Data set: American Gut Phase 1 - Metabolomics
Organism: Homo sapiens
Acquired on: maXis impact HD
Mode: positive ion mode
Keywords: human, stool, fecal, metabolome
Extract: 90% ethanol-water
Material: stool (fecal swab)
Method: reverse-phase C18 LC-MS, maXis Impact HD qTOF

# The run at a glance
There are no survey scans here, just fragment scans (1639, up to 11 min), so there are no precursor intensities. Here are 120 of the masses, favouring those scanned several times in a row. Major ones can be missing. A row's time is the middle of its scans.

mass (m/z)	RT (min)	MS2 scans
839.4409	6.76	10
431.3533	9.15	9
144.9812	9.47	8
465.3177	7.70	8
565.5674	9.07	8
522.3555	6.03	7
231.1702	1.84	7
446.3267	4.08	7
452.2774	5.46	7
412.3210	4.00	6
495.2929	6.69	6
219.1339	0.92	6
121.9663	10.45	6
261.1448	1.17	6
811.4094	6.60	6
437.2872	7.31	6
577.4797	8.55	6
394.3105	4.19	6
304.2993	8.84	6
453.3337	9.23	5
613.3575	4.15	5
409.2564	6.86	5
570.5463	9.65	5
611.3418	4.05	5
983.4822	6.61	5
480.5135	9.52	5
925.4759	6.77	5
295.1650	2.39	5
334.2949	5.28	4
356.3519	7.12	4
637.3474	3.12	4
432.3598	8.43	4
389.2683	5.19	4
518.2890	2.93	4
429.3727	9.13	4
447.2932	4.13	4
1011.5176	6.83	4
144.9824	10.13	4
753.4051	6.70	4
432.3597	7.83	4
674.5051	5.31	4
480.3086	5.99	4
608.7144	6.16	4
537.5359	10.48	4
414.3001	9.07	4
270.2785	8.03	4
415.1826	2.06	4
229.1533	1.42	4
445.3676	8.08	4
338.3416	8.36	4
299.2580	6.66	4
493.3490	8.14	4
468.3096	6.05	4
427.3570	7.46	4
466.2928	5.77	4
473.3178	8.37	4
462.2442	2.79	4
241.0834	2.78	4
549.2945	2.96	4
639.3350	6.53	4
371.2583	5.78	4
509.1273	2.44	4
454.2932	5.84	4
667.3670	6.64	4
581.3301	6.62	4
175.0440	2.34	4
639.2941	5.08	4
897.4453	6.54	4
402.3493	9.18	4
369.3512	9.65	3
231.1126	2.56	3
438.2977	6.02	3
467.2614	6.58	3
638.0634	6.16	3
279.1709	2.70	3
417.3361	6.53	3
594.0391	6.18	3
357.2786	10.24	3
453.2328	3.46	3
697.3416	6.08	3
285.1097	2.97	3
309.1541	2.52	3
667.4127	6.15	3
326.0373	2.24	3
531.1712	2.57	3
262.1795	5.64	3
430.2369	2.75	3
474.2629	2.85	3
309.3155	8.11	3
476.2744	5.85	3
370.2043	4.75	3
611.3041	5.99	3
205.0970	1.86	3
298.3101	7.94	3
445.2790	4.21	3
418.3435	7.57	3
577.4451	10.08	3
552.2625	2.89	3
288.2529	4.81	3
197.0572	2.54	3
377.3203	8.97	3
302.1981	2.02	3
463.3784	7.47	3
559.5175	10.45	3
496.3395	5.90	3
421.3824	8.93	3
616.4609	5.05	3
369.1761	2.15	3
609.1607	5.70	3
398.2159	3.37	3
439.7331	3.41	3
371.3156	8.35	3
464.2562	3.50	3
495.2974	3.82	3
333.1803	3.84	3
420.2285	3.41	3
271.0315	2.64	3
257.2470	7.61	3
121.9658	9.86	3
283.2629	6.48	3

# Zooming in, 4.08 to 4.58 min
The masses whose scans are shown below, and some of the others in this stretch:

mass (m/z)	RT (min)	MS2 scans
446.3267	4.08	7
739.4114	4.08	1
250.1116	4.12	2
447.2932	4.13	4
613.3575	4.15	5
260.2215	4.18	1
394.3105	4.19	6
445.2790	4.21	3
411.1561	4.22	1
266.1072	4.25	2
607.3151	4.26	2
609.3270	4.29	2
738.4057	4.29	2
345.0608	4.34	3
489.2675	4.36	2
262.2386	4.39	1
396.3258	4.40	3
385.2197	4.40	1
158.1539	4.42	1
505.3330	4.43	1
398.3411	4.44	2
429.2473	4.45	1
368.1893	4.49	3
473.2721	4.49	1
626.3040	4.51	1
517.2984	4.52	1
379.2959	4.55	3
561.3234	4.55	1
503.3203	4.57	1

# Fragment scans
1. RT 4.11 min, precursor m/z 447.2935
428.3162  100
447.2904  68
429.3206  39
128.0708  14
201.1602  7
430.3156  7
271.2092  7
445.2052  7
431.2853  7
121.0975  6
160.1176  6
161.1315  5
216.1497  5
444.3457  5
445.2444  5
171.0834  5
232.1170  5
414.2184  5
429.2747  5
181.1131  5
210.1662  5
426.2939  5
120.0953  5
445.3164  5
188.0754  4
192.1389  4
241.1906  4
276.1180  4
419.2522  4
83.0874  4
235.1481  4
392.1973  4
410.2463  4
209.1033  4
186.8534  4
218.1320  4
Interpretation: Ion formula probably C21H44NaO8+. This ion alone may not settle the call. Much of the strong signal is not assigned to this ion.

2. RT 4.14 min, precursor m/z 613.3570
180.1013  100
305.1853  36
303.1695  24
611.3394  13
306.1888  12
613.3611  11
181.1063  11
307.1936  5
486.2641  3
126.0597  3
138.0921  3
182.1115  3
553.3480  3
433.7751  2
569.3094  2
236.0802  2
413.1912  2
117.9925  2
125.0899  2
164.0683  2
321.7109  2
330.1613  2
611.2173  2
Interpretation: Ion formula probably C33H49N4O7+. Confidence 0.70.
Peak assignments:
- 613.3611 precursor
- 305.1853 C17H25N2O3+
- 303.1695 C17H23N2O3+
- 180.1013 C10H14NO2+

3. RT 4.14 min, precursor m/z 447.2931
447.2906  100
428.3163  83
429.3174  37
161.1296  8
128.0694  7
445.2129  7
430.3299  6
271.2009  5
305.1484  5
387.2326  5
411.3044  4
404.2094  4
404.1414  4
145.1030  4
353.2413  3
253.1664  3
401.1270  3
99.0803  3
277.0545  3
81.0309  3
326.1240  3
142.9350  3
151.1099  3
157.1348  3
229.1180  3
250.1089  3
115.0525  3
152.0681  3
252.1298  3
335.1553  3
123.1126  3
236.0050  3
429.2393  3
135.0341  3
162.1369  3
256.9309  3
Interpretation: Ion formula probably C21H44NaO8+. This ion alone may not settle the call. Much of the strong signal is not assigned to this ion.

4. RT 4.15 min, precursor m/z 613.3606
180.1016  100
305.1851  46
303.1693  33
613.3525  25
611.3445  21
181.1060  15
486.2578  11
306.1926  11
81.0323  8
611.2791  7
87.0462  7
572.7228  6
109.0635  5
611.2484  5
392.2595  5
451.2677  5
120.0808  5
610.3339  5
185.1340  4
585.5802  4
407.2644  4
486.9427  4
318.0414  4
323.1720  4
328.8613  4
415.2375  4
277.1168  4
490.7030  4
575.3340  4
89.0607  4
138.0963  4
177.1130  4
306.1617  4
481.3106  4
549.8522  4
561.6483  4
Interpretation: Ion formula probably C33H49N4O7+. A better scan would help confirm this. Confidence 0.82.
Peak assignments:
- 613.3525 precursor
- 486.2578 C26H36N3O6+
- 306.1926 C17H26N2O3+•
- 305.1851 C17H25N2O3+
- 303.1693 C17H23N2O3+
- 180.1016 C10H14NO2+
- 120.0808 C8H10N+
- 109.0635 C7H9O+
- 81.0323 C5H5O+

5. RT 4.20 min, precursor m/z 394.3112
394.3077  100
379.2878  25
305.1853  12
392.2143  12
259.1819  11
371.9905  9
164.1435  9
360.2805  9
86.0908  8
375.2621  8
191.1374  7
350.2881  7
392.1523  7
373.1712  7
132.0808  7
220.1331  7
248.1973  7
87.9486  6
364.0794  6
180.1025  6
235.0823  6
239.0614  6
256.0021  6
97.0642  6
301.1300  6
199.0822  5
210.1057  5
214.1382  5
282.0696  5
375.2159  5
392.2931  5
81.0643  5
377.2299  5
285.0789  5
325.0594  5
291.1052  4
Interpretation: Fragments with one fitting formula: 132.0808 C9H10N+, 97.0642 C6H9O+.

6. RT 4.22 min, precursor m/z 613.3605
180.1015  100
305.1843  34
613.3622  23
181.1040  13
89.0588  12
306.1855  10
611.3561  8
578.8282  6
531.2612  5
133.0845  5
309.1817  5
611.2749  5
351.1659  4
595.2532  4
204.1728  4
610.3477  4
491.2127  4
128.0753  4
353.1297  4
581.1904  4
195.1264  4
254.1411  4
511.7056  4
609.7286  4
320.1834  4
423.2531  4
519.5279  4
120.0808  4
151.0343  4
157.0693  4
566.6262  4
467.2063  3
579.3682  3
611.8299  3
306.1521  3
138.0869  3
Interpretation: C33H49N4O7+; most likely C33H48N4O7 as [M+H]+. No structure assigned. A better scan would help confirm this. Confidence 0.73.
Peak assignments:
- 613.3622 precursor
- 351.1659 C16H23N4O5+
- 305.1843 C17H25N2O3+
- 180.1015 C10H14NO2+

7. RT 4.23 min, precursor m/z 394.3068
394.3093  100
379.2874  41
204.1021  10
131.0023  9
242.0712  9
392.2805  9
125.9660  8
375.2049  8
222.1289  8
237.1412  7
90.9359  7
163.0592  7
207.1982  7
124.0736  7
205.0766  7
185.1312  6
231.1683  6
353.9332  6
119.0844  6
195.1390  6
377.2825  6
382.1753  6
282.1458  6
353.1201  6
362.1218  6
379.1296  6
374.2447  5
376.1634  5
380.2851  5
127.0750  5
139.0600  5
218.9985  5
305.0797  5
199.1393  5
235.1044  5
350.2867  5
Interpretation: Fragments with one fitting formula: 127.0750 C7H11O2+, 119.0844 C9H11+.

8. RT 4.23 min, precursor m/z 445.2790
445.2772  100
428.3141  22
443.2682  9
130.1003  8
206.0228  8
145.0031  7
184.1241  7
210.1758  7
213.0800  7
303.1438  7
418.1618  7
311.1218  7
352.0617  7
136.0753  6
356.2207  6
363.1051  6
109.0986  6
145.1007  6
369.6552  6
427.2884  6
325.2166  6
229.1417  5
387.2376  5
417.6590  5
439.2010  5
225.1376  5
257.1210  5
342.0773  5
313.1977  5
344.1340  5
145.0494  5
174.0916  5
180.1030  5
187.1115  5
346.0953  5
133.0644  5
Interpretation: Fragments with one fitting formula: 145.1007 C11H13+, 136.0753 C8H10NO+. Possible markers: 136.0753 (tyrosine immonium).

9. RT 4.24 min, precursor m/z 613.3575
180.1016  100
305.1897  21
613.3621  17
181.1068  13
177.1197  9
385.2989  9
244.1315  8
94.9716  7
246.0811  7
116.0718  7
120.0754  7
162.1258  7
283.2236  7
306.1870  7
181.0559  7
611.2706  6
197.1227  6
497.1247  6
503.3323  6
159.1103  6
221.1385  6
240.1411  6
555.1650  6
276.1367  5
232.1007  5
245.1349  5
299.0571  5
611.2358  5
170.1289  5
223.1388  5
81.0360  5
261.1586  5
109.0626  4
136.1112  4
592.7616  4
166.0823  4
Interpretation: C33H49N4O7+; most likely C33H48N4O7 as [M+H]+. No structure assigned. A better scan would help confirm this. Confidence 0.72.
Peak assignments:
- 613.3621 precursor
- 305.1897 C22H25O+
- 276.1367 C19H18NO+
- 261.1586 C15H21N2O2+
- 244.1315 C15H18NO2+
- 223.1388 C7H19N4O4+
- 197.1227 C5H17N4O4+
- 180.1016 C10H14NO2+
- 170.1289 C8H16N3O+
- 166.0823 C4H12N3O4+
- 136.1112 C9H14N+
- 120.0754 C3H10N3O2+

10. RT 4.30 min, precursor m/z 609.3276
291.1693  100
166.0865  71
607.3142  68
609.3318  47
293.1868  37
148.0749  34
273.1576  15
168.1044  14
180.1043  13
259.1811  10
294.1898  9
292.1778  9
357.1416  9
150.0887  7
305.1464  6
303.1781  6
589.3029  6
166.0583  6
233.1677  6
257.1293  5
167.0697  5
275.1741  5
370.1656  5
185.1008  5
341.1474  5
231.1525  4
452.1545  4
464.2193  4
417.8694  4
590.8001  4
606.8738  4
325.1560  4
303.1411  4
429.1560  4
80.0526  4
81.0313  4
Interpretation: C33H45N4O7+; most likely C33H44N4O7 as [M+H]+. No structure assigned. Confidence 0.80.
Peak assignments:
- 609.3318 precursor
- 464.2193 C31H30NO3+
- 357.1416 C19H21N2O5+
- 341.1474 C19H21N2O4+
- 303.1781 C15H27O6+
- 293.1868 C19H23N3+•
- 291.1693 C16H23N2O3+
- 275.1741 C16H23N2O2+
- 273.1576 C16H21N2O2+
- 167.0697 C9H11O3+
- 166.0865 C9H12NO2+
- 148.0749 C9H10NO+

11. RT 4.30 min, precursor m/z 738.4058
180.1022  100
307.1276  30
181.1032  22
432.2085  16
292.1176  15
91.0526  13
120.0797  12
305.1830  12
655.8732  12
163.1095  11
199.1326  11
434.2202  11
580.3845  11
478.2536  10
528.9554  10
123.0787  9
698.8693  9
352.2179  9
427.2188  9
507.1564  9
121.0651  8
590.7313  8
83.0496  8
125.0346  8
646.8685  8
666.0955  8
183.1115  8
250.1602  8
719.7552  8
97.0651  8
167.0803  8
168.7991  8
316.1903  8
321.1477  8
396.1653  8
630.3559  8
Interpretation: Fragments with one fitting formula: 125.0346 C5H5N2O2+, 120.0797 C8H10N+, 97.0651 C6H9O+.

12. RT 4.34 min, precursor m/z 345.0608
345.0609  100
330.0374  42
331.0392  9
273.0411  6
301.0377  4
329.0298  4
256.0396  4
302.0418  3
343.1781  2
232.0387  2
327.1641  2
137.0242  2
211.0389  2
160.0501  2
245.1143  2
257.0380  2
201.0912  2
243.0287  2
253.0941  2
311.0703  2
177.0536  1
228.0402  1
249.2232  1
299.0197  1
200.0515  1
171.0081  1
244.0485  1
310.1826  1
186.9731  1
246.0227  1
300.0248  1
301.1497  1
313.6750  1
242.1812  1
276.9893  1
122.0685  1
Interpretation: Composition C17H13O8+; not identified further. A better scan would help confirm this.

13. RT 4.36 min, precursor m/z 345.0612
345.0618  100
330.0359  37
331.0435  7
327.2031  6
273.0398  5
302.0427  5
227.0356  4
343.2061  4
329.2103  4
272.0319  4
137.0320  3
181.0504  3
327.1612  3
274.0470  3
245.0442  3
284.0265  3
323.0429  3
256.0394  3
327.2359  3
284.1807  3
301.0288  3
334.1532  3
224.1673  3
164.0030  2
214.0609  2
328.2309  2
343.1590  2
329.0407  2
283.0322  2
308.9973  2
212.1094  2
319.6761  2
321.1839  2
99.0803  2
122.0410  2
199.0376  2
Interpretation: Fragments with one fitting formula: 99.0803 C6H11O+.

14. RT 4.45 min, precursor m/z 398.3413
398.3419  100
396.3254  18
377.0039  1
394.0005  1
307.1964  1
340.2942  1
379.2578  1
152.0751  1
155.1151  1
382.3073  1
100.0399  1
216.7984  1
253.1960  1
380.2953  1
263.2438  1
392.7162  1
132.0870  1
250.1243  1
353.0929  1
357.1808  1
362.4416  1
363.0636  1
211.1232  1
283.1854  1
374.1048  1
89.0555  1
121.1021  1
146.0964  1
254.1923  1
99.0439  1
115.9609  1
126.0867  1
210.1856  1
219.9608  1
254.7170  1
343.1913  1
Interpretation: Ion formula probably C27H44NO+.

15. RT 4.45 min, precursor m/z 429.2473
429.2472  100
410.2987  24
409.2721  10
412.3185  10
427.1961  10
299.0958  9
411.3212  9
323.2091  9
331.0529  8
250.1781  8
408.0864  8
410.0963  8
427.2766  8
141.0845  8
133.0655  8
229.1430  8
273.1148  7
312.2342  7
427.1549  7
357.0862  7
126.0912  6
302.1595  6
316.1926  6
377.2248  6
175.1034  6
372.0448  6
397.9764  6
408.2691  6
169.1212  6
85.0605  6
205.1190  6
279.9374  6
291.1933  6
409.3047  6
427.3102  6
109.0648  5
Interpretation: Fragments with one fitting formula: 126.0912 C7H12NO+, 109.0648 C7H9O+.

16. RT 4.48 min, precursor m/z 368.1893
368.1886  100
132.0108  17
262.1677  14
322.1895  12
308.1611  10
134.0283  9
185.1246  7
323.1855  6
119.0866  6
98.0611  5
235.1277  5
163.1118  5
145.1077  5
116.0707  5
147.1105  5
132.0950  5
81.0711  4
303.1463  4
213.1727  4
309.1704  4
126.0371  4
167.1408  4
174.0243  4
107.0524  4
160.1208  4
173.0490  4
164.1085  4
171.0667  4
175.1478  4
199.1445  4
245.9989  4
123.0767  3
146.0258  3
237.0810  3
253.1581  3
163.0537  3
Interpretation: Ion formula probably C19H30NO4S+. A better scan would help confirm this.

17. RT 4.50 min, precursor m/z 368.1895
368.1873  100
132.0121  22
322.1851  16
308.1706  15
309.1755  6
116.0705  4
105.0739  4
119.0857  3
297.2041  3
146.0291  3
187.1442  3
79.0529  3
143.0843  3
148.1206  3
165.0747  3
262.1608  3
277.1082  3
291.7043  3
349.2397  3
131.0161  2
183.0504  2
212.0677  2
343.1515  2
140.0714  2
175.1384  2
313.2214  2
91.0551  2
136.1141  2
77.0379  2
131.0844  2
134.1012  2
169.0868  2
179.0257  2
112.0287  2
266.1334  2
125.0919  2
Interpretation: Ion formula probably C19H30NO4S+. A better scan would help confirm this.

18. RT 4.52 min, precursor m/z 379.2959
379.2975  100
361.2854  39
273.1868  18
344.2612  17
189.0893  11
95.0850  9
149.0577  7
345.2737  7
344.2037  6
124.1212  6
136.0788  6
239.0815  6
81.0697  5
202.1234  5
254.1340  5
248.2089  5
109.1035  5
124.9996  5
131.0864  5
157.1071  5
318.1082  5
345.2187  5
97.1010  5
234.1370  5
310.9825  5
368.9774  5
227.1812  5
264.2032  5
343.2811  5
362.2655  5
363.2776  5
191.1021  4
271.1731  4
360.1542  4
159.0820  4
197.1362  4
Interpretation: Fragments with one fitting formula: 157.1071 C6H13N4O+, 97.1010 C7H13+, 95.0850 C7H11+, 81.0697 C6H9+.

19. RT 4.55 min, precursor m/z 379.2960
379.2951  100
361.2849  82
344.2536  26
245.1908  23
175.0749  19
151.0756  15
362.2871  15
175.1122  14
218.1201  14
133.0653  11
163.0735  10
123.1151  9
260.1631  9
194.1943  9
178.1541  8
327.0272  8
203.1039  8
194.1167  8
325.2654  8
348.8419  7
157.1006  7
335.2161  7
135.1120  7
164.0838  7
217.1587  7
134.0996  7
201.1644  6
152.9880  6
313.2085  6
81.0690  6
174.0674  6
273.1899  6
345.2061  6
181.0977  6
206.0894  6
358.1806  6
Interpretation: Ion formula probably C22H39N2O3+. A better scan would help confirm this.

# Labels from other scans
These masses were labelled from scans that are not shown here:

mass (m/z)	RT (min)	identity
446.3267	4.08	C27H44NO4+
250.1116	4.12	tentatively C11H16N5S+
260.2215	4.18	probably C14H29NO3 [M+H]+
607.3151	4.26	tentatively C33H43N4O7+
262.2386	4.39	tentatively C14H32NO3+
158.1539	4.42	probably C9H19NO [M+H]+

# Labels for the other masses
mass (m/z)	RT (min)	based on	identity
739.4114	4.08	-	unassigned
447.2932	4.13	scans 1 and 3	tentatively C21H44NaO8+ (the spectrum may be mixed)
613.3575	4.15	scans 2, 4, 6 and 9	probably C33H48N4O7 [M+H]+
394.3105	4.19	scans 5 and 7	unassigned
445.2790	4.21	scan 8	unassigned
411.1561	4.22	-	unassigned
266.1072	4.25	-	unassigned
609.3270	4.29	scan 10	probably C33H44N4O7 [M+H]+
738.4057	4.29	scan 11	unassigned
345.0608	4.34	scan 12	probably C17H13O8+
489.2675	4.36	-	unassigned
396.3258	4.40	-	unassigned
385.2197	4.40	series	likely a PEG-type polymer or detergent, in a series 44.026 Da apart in neutral mass
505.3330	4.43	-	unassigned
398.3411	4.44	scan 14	tentatively C27H44NO+
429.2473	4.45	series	likely a PEG-type polymer or detergent, in a series 44.026 Da apart in neutral mass
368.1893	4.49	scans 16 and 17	tentatively C19H30NO4S+
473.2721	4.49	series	likely a PEG-type polymer or detergent, in a series 44.026 Da apart in neutral mass
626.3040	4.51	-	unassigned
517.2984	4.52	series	likely a PEG-type polymer or detergent, in a series 44.026 Da apart in neutral mass
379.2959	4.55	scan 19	tentatively C22H39N2O3+
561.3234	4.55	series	likely a PEG-type polymer or detergent, in a series 44.026 Da apart in neutral mass
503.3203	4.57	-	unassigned